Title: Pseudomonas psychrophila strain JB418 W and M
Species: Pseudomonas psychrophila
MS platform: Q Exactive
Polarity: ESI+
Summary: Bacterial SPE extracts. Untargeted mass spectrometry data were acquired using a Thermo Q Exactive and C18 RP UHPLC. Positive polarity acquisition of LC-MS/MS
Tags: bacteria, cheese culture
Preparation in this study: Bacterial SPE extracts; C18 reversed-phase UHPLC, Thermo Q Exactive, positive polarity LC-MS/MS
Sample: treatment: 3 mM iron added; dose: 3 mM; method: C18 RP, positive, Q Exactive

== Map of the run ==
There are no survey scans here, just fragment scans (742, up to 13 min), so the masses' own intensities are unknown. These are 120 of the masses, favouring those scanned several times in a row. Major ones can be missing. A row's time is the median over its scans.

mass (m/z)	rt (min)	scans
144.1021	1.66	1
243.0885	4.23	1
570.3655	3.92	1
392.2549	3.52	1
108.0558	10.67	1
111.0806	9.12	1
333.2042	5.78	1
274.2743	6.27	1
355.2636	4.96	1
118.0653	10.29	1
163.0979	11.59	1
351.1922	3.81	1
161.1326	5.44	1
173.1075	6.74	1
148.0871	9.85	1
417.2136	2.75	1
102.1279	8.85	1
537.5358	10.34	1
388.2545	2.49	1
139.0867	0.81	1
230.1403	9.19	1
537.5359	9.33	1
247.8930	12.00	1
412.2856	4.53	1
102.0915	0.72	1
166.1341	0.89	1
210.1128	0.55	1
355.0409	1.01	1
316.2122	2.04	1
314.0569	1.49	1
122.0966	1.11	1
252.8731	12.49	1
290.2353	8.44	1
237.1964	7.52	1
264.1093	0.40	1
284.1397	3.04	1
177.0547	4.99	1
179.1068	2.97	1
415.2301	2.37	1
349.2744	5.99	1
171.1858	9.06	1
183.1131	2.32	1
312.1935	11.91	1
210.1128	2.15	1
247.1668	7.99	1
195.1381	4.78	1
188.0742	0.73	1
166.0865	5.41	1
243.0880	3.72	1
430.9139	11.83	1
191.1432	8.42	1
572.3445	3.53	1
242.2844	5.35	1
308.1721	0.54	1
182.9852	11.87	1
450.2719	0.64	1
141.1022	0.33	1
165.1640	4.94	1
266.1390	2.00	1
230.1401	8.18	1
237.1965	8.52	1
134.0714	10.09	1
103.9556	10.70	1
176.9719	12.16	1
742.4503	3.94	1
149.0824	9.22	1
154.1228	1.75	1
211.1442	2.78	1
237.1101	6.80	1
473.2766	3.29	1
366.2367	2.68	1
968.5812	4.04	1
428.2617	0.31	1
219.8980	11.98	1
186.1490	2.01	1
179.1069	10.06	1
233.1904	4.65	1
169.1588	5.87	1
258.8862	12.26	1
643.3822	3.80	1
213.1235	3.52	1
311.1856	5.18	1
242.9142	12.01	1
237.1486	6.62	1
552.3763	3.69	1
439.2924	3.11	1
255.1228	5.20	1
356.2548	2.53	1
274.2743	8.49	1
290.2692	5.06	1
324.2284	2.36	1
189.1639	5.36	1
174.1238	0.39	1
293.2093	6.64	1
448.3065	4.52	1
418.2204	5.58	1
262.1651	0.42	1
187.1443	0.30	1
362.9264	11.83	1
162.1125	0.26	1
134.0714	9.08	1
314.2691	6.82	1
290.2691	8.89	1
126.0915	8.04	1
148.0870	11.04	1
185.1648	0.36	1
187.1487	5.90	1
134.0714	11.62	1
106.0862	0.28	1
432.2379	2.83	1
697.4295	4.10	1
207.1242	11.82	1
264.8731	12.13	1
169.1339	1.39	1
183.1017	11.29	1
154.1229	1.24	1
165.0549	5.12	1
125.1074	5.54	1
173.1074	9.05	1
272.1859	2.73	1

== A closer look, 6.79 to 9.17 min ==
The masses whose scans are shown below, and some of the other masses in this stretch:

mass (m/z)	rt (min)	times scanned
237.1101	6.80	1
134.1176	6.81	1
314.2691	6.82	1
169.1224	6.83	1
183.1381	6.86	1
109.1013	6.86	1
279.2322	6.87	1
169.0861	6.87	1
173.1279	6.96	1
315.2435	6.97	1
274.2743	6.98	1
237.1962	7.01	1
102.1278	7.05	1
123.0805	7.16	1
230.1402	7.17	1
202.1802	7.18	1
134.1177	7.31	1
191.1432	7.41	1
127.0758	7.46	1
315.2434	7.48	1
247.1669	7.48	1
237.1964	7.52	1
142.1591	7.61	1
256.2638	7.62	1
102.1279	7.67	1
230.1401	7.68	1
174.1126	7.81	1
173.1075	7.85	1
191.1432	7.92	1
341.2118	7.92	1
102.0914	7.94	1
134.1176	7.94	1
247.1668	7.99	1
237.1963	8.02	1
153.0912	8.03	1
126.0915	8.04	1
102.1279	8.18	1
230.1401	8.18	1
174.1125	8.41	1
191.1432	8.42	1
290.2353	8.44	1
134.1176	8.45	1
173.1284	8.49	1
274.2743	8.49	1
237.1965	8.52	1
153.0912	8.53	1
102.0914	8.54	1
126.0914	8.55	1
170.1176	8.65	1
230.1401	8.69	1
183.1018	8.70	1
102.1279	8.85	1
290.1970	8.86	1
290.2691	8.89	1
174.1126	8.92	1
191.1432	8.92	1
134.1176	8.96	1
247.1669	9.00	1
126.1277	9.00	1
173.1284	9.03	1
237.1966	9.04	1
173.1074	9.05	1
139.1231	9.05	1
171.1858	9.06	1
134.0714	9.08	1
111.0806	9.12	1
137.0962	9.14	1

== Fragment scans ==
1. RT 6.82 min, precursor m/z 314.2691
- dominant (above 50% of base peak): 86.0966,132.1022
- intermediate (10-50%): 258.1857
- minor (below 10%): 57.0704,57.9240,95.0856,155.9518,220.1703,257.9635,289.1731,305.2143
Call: [M+H]+ of C18H35NO3; a weak lead is 2-(dodecanoylamino)-4-methylpentanoic acid, CCCCCCCCCCCC(=O)NC(CC(C)C)C(=O)O or something close to it. Likely class: Carboxylic acids and derivatives.
Assigned peaks: 57.0704 C4H9+; 86.0966 C5H12N+; 95.0856 C7H11+; 132.1022 C6H14NO2+
Structure candidates for C18H35NO3 [M+H]+, most likely first: 2-(dodecanoylamino)-4-methylpentanoic acid, CCCCCCCCCCCC(=O)NC(CC(C)C)C(=O)O, p=0.21; none of these, p=0.79

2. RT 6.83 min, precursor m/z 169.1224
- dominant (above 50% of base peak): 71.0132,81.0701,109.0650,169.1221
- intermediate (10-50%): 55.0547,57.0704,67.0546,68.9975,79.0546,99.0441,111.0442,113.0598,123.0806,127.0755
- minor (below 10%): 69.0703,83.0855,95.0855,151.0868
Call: Ion formula C10H17O2+; adduct and structure open.
Assigned peaks: 55.0547 C4H7+; 57.0704 C4H9+; 67.0546 C5H7+; 68.9975 C3HO2+; 69.0703 C5H9+; 71.0132 C3H3O2+; 79.0546 C6H7+; 81.0701 C6H9+; 83.0855 C6H11+; 95.0855 C7H11+; 99.0441 C5H7O2+; 109.0650 C7H9O+; 111.0442 C6H7O2+; 113.0598 C6H9O2+; 123.0806 C8H11O+; 127.0755 C7H11O2+; 169.1221 C10H17O2+ (precursor)

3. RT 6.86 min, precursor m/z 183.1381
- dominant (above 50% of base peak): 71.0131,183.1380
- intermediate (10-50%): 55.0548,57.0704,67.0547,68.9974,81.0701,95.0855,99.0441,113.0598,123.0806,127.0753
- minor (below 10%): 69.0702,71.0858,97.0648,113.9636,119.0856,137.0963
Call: Ion formula C11H19O2+; adduct and structure open.
Assigned peaks: 55.0548 C4H7+; 57.0704 C4H9+; 67.0547 C5H7+; 68.9974 C3HO2+; 69.0702 C5H9+; 71.0131 C3H3O2+; 71.0858 C5H11+; 81.0701 C6H9+; 95.0855 C7H11+; 97.0648 C6H9O+; 99.0441 C5H7O2+; 113.0598 C6H9O2+; 119.0856 C9H11+; 123.0806 C8H11O+; 127.0753 C7H11O2+; 137.0963 C9H13O+; 183.1380 C11H19O2+ (precursor)

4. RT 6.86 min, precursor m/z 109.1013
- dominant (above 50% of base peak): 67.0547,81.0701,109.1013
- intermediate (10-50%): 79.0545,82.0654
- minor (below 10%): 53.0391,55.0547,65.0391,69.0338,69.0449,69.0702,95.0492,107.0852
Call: Ion formula C8H13+; adduct and structure open.
Assigned peaks: 53.0391 C4H5+; 55.0547 C4H7+; 65.0391 C5H5+; 67.0547 C5H7+; 69.0702 C5H9+; 79.0545 C6H7+; 81.0701 C6H9+; 109.1013 C8H13+ (precursor)

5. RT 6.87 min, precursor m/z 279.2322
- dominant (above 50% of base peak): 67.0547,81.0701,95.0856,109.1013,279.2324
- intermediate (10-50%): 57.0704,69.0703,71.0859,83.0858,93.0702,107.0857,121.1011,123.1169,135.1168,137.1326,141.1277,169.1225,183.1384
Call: Ion formula C18H31O2+; adduct and structure open.
Assigned peaks: 57.0704 C4H9+; 67.0547 C5H7+; 69.0703 C5H9+; 71.0859 C5H11+; 81.0701 C6H9+; 83.0858 C6H11+; 93.0702 C7H9+; 95.0856 C7H11+; 107.0857 C8H11+; 109.1013 C8H13+; 121.1011 C9H13+; 123.1169 C9H15+; 135.1168 C10H15+; 137.1326 C10H17+; 141.1277 C9H17O+; 169.1225 C10H17O2+; 183.1384 C11H19O2+; 279.2324 C18H31O2+ (precursor)

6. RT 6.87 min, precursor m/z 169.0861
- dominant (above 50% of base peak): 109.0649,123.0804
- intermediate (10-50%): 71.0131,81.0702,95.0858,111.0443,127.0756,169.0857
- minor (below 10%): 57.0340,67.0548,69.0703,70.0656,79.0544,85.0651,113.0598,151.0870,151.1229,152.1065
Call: C9H13O3+; most likely C9H12O3 as [M+H]+. No structure assigned.
Assigned peaks: 57.0340 C3H5O+; 67.0548 C5H7+; 69.0703 C5H9+; 71.0131 C3H3O2+; 79.0544 C6H7+; 81.0702 C6H9+; 85.0651 C5H9O+; 95.0858 C7H11+; 109.0649 C7H9O+; 111.0443 C6H7O2+; 113.0598 C6H9O2+; 123.0804 C8H11O+; 127.0756 C7H11O2+; 169.0857 C9H13O3+ (precursor)
Structure candidates for C9H12O3 [M+H]+, most likely first: 3-methyl-2-(3-oxobutyl)-2H-furan-5-one, CC(=O)CCC1OC(=O)C=C1C, p=0.40; 3,5-dimethyl-5-(2-oxopropyl)furan-2-one, CC(=O)CC1(C)C=C(C)C(=O)O1, p=0.10; CC(=O)CCC1=C(C)COC1=O (in silico), p=0.05; none of these, p=0.45

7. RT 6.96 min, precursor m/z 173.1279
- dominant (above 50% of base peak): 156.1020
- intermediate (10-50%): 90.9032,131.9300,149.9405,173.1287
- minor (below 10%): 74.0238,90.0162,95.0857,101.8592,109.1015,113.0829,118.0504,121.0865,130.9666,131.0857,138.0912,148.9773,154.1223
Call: Mass differences fit NH3 to 156.1020. Fragments with one fitting formula: 156.1020 C8H14NO2+, 74.0238 C2H4NO2+.

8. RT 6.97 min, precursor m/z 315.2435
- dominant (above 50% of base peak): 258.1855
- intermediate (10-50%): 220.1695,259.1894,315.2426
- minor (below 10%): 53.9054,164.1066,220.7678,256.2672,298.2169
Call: Tentative composition C20H31N2O+.
Assigned peaks: 164.1066 C10H14NO+; 220.1695 C14H22NO+; 258.1855 C17H24NO+; 298.2169 C20H28NO+; 315.2426 C20H31N2O+ (precursor)

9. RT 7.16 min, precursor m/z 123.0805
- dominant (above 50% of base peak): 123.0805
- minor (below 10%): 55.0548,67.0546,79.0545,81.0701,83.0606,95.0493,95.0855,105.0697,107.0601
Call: Ion formula C8H11O+; adduct and structure open. Likely class: Phenols.
Assigned peaks: 55.0548 C4H7+; 67.0546 C5H7+; 79.0545 C6H7+; 81.0701 C6H9+; 95.0493 C6H7O+; 95.0855 C7H11+; 105.0697 C8H9+; 123.0805 C8H11O+ (precursor)

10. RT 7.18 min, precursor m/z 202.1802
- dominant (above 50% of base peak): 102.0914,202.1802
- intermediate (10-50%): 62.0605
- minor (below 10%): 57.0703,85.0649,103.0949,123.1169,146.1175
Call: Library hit: 4-Hydroxy-1-(2-hydroxyethyl)-2,2,6,6-tetramethylpiperidine; C11H23NO2; [M+H]+; CC1(C)CC(O)CC(C)(C)N1CCO.
Assigned peaks: 62.0605 C2H8NO+; 85.0649 C5H9O+; 102.0914 C5H12NO+; 123.1169 C9H15+; 146.1175 C7H16NO2+; 202.1802 C11H24NO2+ (precursor)

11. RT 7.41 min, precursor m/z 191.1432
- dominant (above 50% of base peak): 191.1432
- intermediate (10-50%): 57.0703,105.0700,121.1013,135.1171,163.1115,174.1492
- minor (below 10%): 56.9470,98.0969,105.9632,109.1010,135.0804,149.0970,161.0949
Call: Ion formula C13H19O+; adduct and structure open.
Assigned peaks: 57.0703 C4H9+; 105.0700 C8H9+; 109.1010 C8H13+; 121.1013 C9H13+; 135.0804 C9H11O+; 135.1171 C10H15+; 149.0970 C10H13O+; 163.1115 C11H15O+; 191.1432 C13H19O+ (precursor)

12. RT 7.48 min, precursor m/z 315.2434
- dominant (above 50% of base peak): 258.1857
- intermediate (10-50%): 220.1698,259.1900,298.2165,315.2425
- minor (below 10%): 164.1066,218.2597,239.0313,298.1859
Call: Tentative composition C20H31N2O+.
Assigned peaks: 164.1066 C10H14NO+; 220.1698 C14H22NO+; 258.1857 C17H24NO+; 298.2165 C20H28NO+; 315.2425 C20H31N2O+ (precursor)

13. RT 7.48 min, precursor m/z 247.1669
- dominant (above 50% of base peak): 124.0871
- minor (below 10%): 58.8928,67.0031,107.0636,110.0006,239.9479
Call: Ion formula C12H19N6+; adduct and structure open. This ion alone may not settle the call.
Assigned peaks: 124.0871 C6H10N3+

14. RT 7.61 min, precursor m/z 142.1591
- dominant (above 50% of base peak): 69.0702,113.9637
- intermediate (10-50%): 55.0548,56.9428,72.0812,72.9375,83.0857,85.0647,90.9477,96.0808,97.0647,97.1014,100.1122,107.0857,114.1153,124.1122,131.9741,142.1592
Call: Ion formula C9H20N+; adduct and structure open.

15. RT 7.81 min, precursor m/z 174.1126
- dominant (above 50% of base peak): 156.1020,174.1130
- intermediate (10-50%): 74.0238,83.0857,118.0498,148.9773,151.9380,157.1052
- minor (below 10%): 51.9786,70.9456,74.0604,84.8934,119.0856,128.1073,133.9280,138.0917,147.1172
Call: C8H16NO3+; most likely C8H15NO3 as [M+H]+. No structure assigned.
Assigned peaks: 74.0238 C2H4NO2+; 74.0604 C3H8NO+; 83.0857 C6H11+; 118.0498 C4H8NO3+; 128.1073 C7H14NO+; 138.0917 C8H12NO+; 156.1020 C8H14NO2+; 174.1130 C8H16NO3+ (precursor)

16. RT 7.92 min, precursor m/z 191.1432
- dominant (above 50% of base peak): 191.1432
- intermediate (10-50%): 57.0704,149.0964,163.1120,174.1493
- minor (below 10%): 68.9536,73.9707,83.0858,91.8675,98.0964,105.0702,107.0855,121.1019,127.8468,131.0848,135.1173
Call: Ion formula C13H19O+; adduct and structure open.
Assigned peaks: 57.0704 C4H9+; 83.0858 C6H11+; 105.0702 C8H9+; 107.0855 C8H11+; 121.1019 C9H13+; 131.0848 C10H11+; 135.1173 C10H15+; 149.0964 C10H13O+; 163.1120 C11H15O+; 191.1432 C13H19O+ (precursor)

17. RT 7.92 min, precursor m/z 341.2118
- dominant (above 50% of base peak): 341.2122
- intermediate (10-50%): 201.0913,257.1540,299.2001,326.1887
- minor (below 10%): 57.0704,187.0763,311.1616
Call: Ion formula C22H29O3+; adduct and structure open.
Assigned peaks: 57.0704 C4H9+; 187.0763 C12H11O2+; 201.0913 C13H13O2+; 257.1540 C17H21O2+; 299.2001 C20H27O2+; 326.1887 C21H26O3+•; 341.2122 C22H29O3+ (precursor)

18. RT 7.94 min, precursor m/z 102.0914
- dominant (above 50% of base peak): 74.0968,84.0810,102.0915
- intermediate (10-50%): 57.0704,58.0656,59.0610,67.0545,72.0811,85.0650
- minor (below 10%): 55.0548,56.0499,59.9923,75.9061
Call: Ion formula C5H12NO+; adduct and structure open.
Assigned peaks: 55.0548 C4H7+; 56.0499 C3H6N+; 57.0704 C4H9+; 58.0656 C3H8N+; 67.0545 C5H7+; 72.0811 C4H10N+; 74.0968 C4H12N+; 84.0810 C5H10N+; 85.0650 C5H9O+; 102.0915 C5H12NO+ (precursor)

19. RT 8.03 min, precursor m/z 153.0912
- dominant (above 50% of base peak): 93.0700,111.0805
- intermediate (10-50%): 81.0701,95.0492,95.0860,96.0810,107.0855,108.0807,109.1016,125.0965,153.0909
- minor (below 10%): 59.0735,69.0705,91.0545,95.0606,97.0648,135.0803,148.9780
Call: Ion formula C9H13O2+; adduct and structure open.
Assigned peaks: 69.0705 C5H9+; 81.0701 C6H9+; 91.0545 C7H7+; 93.0700 C7H9+; 95.0492 C6H7O+; 95.0860 C7H11+; 97.0648 C6H9O+; 107.0855 C8H11+; 109.1016 C8H13+; 111.0805 C7H11O+; 125.0965 C8H13O+; 135.0803 C9H11O+; 153.0909 C9H13O2+ (precursor)
Structure candidates for C9H12O2 [M+H]+, most likely first: 2-Propenyl 2,4-hexadienoate, C=CCOC(=O)C=CC=CC, p=0.08; [(2Z,4Z)-hepta-2,4,6-trienyl] acetate, C=CC=CC=CCOC(C)=O, p=0.03; none of these, p=0.89

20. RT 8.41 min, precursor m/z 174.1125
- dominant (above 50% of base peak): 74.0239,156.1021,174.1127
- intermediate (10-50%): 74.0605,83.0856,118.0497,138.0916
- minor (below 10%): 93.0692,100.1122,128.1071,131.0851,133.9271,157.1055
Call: C8H16NO3+; most likely C8H15NO3 as [M+H]+. No structure assigned.
Assigned peaks: 74.0239 C2H4NO2+; 74.0605 C3H8NO+; 83.0856 C6H11+; 93.0692 C7H9+; 100.1122 C6H14N+; 118.0497 C4H8NO3+; 128.1071 C7H14NO+; 138.0916 C8H12NO+; 156.1021 C8H14NO2+; 174.1127 C8H16NO3+ (precursor)

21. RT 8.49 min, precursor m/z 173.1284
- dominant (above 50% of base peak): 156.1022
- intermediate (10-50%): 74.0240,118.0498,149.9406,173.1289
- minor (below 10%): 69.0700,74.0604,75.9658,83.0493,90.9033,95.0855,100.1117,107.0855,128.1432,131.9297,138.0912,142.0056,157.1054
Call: Level 4: C8H16N2O2 | [M+H]+.
Assigned peaks: 74.0240 C2H4NO2+; 74.0604 C3H8NO+; 95.0855 C7H11+; 100.1117 C6H14N+; 138.0912 C8H12NO+; 156.1022 C8H14NO2+; 173.1289 C8H17N2O2+ (precursor)

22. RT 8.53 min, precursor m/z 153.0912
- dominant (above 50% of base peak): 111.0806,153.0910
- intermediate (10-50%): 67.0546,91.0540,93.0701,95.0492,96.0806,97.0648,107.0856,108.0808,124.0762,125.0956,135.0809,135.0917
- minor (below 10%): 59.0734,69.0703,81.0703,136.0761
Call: Ion formula C9H13O2+; adduct and structure open.
Assigned peaks: 67.0546 C5H7+; 69.0703 C5H9+; 81.0703 C6H9+; 91.0540 C7H7+; 93.0701 C7H9+; 95.0492 C6H7O+; 97.0648 C6H9O+; 107.0856 C8H11+; 111.0806 C7H11O+; 125.0956 C8H13O+; 135.0809 C9H11O+; 153.0910 C9H13O2+ (precursor)
Structure candidates for C9H12O2 [M+H]+, most likely first: 2-Propenyl 2,4-hexadienoate, C=CCOC(=O)C=CC=CC, p=0.08; [(2Z,4Z)-hepta-2,4,6-trienyl] acetate, C=CC=CC=CCOC(C)=O, p=0.03; none of these, p=0.89

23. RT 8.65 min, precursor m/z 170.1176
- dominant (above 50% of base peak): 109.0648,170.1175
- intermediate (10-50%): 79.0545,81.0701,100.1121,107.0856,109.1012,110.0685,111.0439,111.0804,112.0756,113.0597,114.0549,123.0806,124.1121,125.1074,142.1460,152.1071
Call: Ion formula C9H16NO2+; adduct and structure open.
Assigned peaks: 79.0545 C6H7+; 81.0701 C6H9+; 100.1121 C6H14N+; 107.0856 C8H11+; 109.0648 C7H9O+; 109.1012 C8H13+; 111.0439 C6H7O2+; 111.0804 C7H11O+; 112.0756 C6H10NO+; 113.0597 C6H9O2+; 114.0549 C5H8NO2+; 123.0806 C8H11O+; 124.1121 C8H14N+; 152.1071 C9H14NO+; 170.1175 C9H16NO2+ (precursor)

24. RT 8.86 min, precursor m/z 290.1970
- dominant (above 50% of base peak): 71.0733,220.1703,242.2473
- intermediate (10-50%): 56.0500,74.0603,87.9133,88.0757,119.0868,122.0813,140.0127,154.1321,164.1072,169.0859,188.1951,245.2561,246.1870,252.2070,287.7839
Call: Fragments with one fitting formula: 122.0813 C4H12NO3+, 88.0757 C4H10NO+, 74.0603 C3H8NO+, 56.0500 C3H6N+.

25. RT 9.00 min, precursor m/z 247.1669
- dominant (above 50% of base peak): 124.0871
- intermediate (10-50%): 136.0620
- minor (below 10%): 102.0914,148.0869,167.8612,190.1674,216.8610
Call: Ion formula C12H19N6+; adduct and structure open. This ion alone may not settle the call.
Assigned peaks: 124.0871 C6H10N3+; 136.0620 C5H6N5+

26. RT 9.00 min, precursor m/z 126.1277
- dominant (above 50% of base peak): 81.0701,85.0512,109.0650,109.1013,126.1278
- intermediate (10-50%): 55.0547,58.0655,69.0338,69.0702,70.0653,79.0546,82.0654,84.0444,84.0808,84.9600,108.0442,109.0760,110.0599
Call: Ion formula C8H16N+; adduct and structure open.

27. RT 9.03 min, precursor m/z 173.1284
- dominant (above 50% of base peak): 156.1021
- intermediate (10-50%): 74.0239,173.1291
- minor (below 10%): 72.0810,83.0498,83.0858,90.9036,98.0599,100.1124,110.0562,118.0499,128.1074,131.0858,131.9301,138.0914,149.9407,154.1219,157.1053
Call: Tentative formulas, best first: C8H17N2O2+ 0.92. Top candidate: [M+H]+ of C8H16N2O2. Under C8H17N2O2+: assigned product ions: 156.1021 C8H14NO2+, 138.0914 C8H12NO+, 100.1124 C6H14N+, 83.0858 C6H11+, 74.0239 C2H4NO2+. Mass differences fit NH3 to 156.1021.

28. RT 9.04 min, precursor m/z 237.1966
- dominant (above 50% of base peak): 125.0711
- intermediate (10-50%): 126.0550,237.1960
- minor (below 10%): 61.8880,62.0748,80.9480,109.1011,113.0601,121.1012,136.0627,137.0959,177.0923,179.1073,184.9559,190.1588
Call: C14H25N2O+; most likely C14H24N2O as [M+H]+. No structure assigned.
Assigned peaks: 121.1012 C9H13+; 125.0711 C6H9N2O+; 137.0959 C9H13O+; 190.1588 C13H20N+; 237.1960 C14H25N2O+ (precursor)

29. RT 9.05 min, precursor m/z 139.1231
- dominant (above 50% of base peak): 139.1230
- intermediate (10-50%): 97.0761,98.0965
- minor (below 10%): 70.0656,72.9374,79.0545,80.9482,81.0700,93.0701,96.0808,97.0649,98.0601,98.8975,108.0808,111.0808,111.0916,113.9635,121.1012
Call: Ion formula C8H15N2+; adduct and structure open.
Assigned peaks: 70.0656 C4H8N+; 79.0545 C6H7+; 81.0700 C6H9+; 93.0701 C7H9+; 96.0808 C6H10N+; 97.0761 C5H9N2+; 98.0965 C6H12N+; 108.0808 C7H10N+; 111.0916 C6H11N2+; 139.1230 C8H15N2+ (precursor)

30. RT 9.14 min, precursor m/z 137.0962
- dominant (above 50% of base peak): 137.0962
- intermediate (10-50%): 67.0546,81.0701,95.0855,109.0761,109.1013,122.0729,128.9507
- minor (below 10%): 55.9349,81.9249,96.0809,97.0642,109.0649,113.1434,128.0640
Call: Ion formula C9H13O+; adduct and structure open.
Assigned peaks: 67.0546 C5H7+; 81.0701 C6H9+; 95.0855 C7H11+; 97.0642 C6H9O+; 109.0649 C7H9O+; 109.1013 C8H13+; 122.0729 C8H10O+•; 137.0962 C9H13O+ (precursor)

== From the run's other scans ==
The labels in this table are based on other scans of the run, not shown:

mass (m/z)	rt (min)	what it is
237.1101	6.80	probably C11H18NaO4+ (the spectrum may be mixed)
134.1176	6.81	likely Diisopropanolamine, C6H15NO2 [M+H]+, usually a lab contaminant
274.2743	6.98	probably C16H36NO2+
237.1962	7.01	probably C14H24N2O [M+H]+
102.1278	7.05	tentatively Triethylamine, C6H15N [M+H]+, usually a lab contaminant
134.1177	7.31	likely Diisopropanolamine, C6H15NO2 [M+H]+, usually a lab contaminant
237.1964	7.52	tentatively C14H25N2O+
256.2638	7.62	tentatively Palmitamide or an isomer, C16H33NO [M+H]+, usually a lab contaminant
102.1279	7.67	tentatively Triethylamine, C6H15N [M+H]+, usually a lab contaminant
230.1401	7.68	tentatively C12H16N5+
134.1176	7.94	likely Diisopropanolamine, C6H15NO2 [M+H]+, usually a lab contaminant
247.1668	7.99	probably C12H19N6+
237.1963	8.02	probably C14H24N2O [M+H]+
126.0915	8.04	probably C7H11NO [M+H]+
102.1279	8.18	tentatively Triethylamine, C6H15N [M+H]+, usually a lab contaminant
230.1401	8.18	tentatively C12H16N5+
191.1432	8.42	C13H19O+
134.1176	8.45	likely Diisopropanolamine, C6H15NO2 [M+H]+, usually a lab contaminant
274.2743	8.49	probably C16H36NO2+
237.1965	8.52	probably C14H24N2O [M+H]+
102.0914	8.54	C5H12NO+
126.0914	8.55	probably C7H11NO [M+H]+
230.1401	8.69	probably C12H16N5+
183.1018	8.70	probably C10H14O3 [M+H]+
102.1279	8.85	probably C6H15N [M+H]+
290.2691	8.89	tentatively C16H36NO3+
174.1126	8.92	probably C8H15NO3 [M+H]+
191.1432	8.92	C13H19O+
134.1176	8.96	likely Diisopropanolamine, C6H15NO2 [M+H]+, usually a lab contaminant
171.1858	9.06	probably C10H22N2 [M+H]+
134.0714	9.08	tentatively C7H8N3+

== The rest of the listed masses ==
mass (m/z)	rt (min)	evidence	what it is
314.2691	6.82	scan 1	tentatively 2-(dodecanoylamino)-4-methylpentanoic acid or an isomer, C18H35NO3 [M+H]+
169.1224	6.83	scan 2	C10H17O2+
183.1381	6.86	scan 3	C11H19O2+
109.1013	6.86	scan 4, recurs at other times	C8H13+ (perhaps background, or a peak's tail)
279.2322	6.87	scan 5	C18H31O2+
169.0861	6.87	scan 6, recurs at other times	probably C9H12O3 [M+H]+ (perhaps background, or a peak's tail)
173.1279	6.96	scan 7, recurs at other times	unassigned (perhaps background, or a peak's tail)
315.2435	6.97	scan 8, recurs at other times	tentatively C20H31N2O+ (perhaps background, or a peak's tail)
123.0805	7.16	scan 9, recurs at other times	C8H11O+ (perhaps background, or a peak's tail)
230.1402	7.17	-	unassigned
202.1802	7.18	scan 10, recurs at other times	putatively 4-Hydroxy-1-(2-hydroxyethyl)-2,2,6,6-tetramethylpiperidine, C11H23NO2 [M+H]+, usually a lab contaminant (perhaps background, or a peak's tail)
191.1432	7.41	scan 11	C13H19O+
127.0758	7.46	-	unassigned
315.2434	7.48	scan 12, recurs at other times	tentatively C20H31N2O+ (perhaps background, or a peak's tail)
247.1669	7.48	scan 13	probably C12H19N6+
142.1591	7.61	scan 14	probably C9H20N+
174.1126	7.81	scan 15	probably C8H15NO3 [M+H]+
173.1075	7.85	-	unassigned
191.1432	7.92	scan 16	C13H19O+
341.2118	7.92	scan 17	C22H29O3+
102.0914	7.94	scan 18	C5H12NO+
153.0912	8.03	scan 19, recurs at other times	C9H13O2+ (perhaps background, or a peak's tail)
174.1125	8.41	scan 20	probably C8H15NO3 [M+H]+
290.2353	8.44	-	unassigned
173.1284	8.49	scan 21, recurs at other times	probably C8H16N2O2 [M+H]+ (perhaps background, or a peak's tail)
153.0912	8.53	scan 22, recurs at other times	C9H13O2+ (perhaps background, or a peak's tail)
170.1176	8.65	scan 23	C9H16NO2+
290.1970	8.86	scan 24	unassigned
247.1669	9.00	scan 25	probably C12H19N6+
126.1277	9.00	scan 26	probably C8H16N+
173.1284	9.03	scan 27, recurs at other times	unassigned (perhaps background, or a peak's tail)
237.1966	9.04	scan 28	probably C14H24N2O [M+H]+
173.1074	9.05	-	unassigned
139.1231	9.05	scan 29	C8H15N2+
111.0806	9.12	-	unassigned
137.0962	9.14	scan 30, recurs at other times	C9H13O+ (perhaps background, or a peak's tail)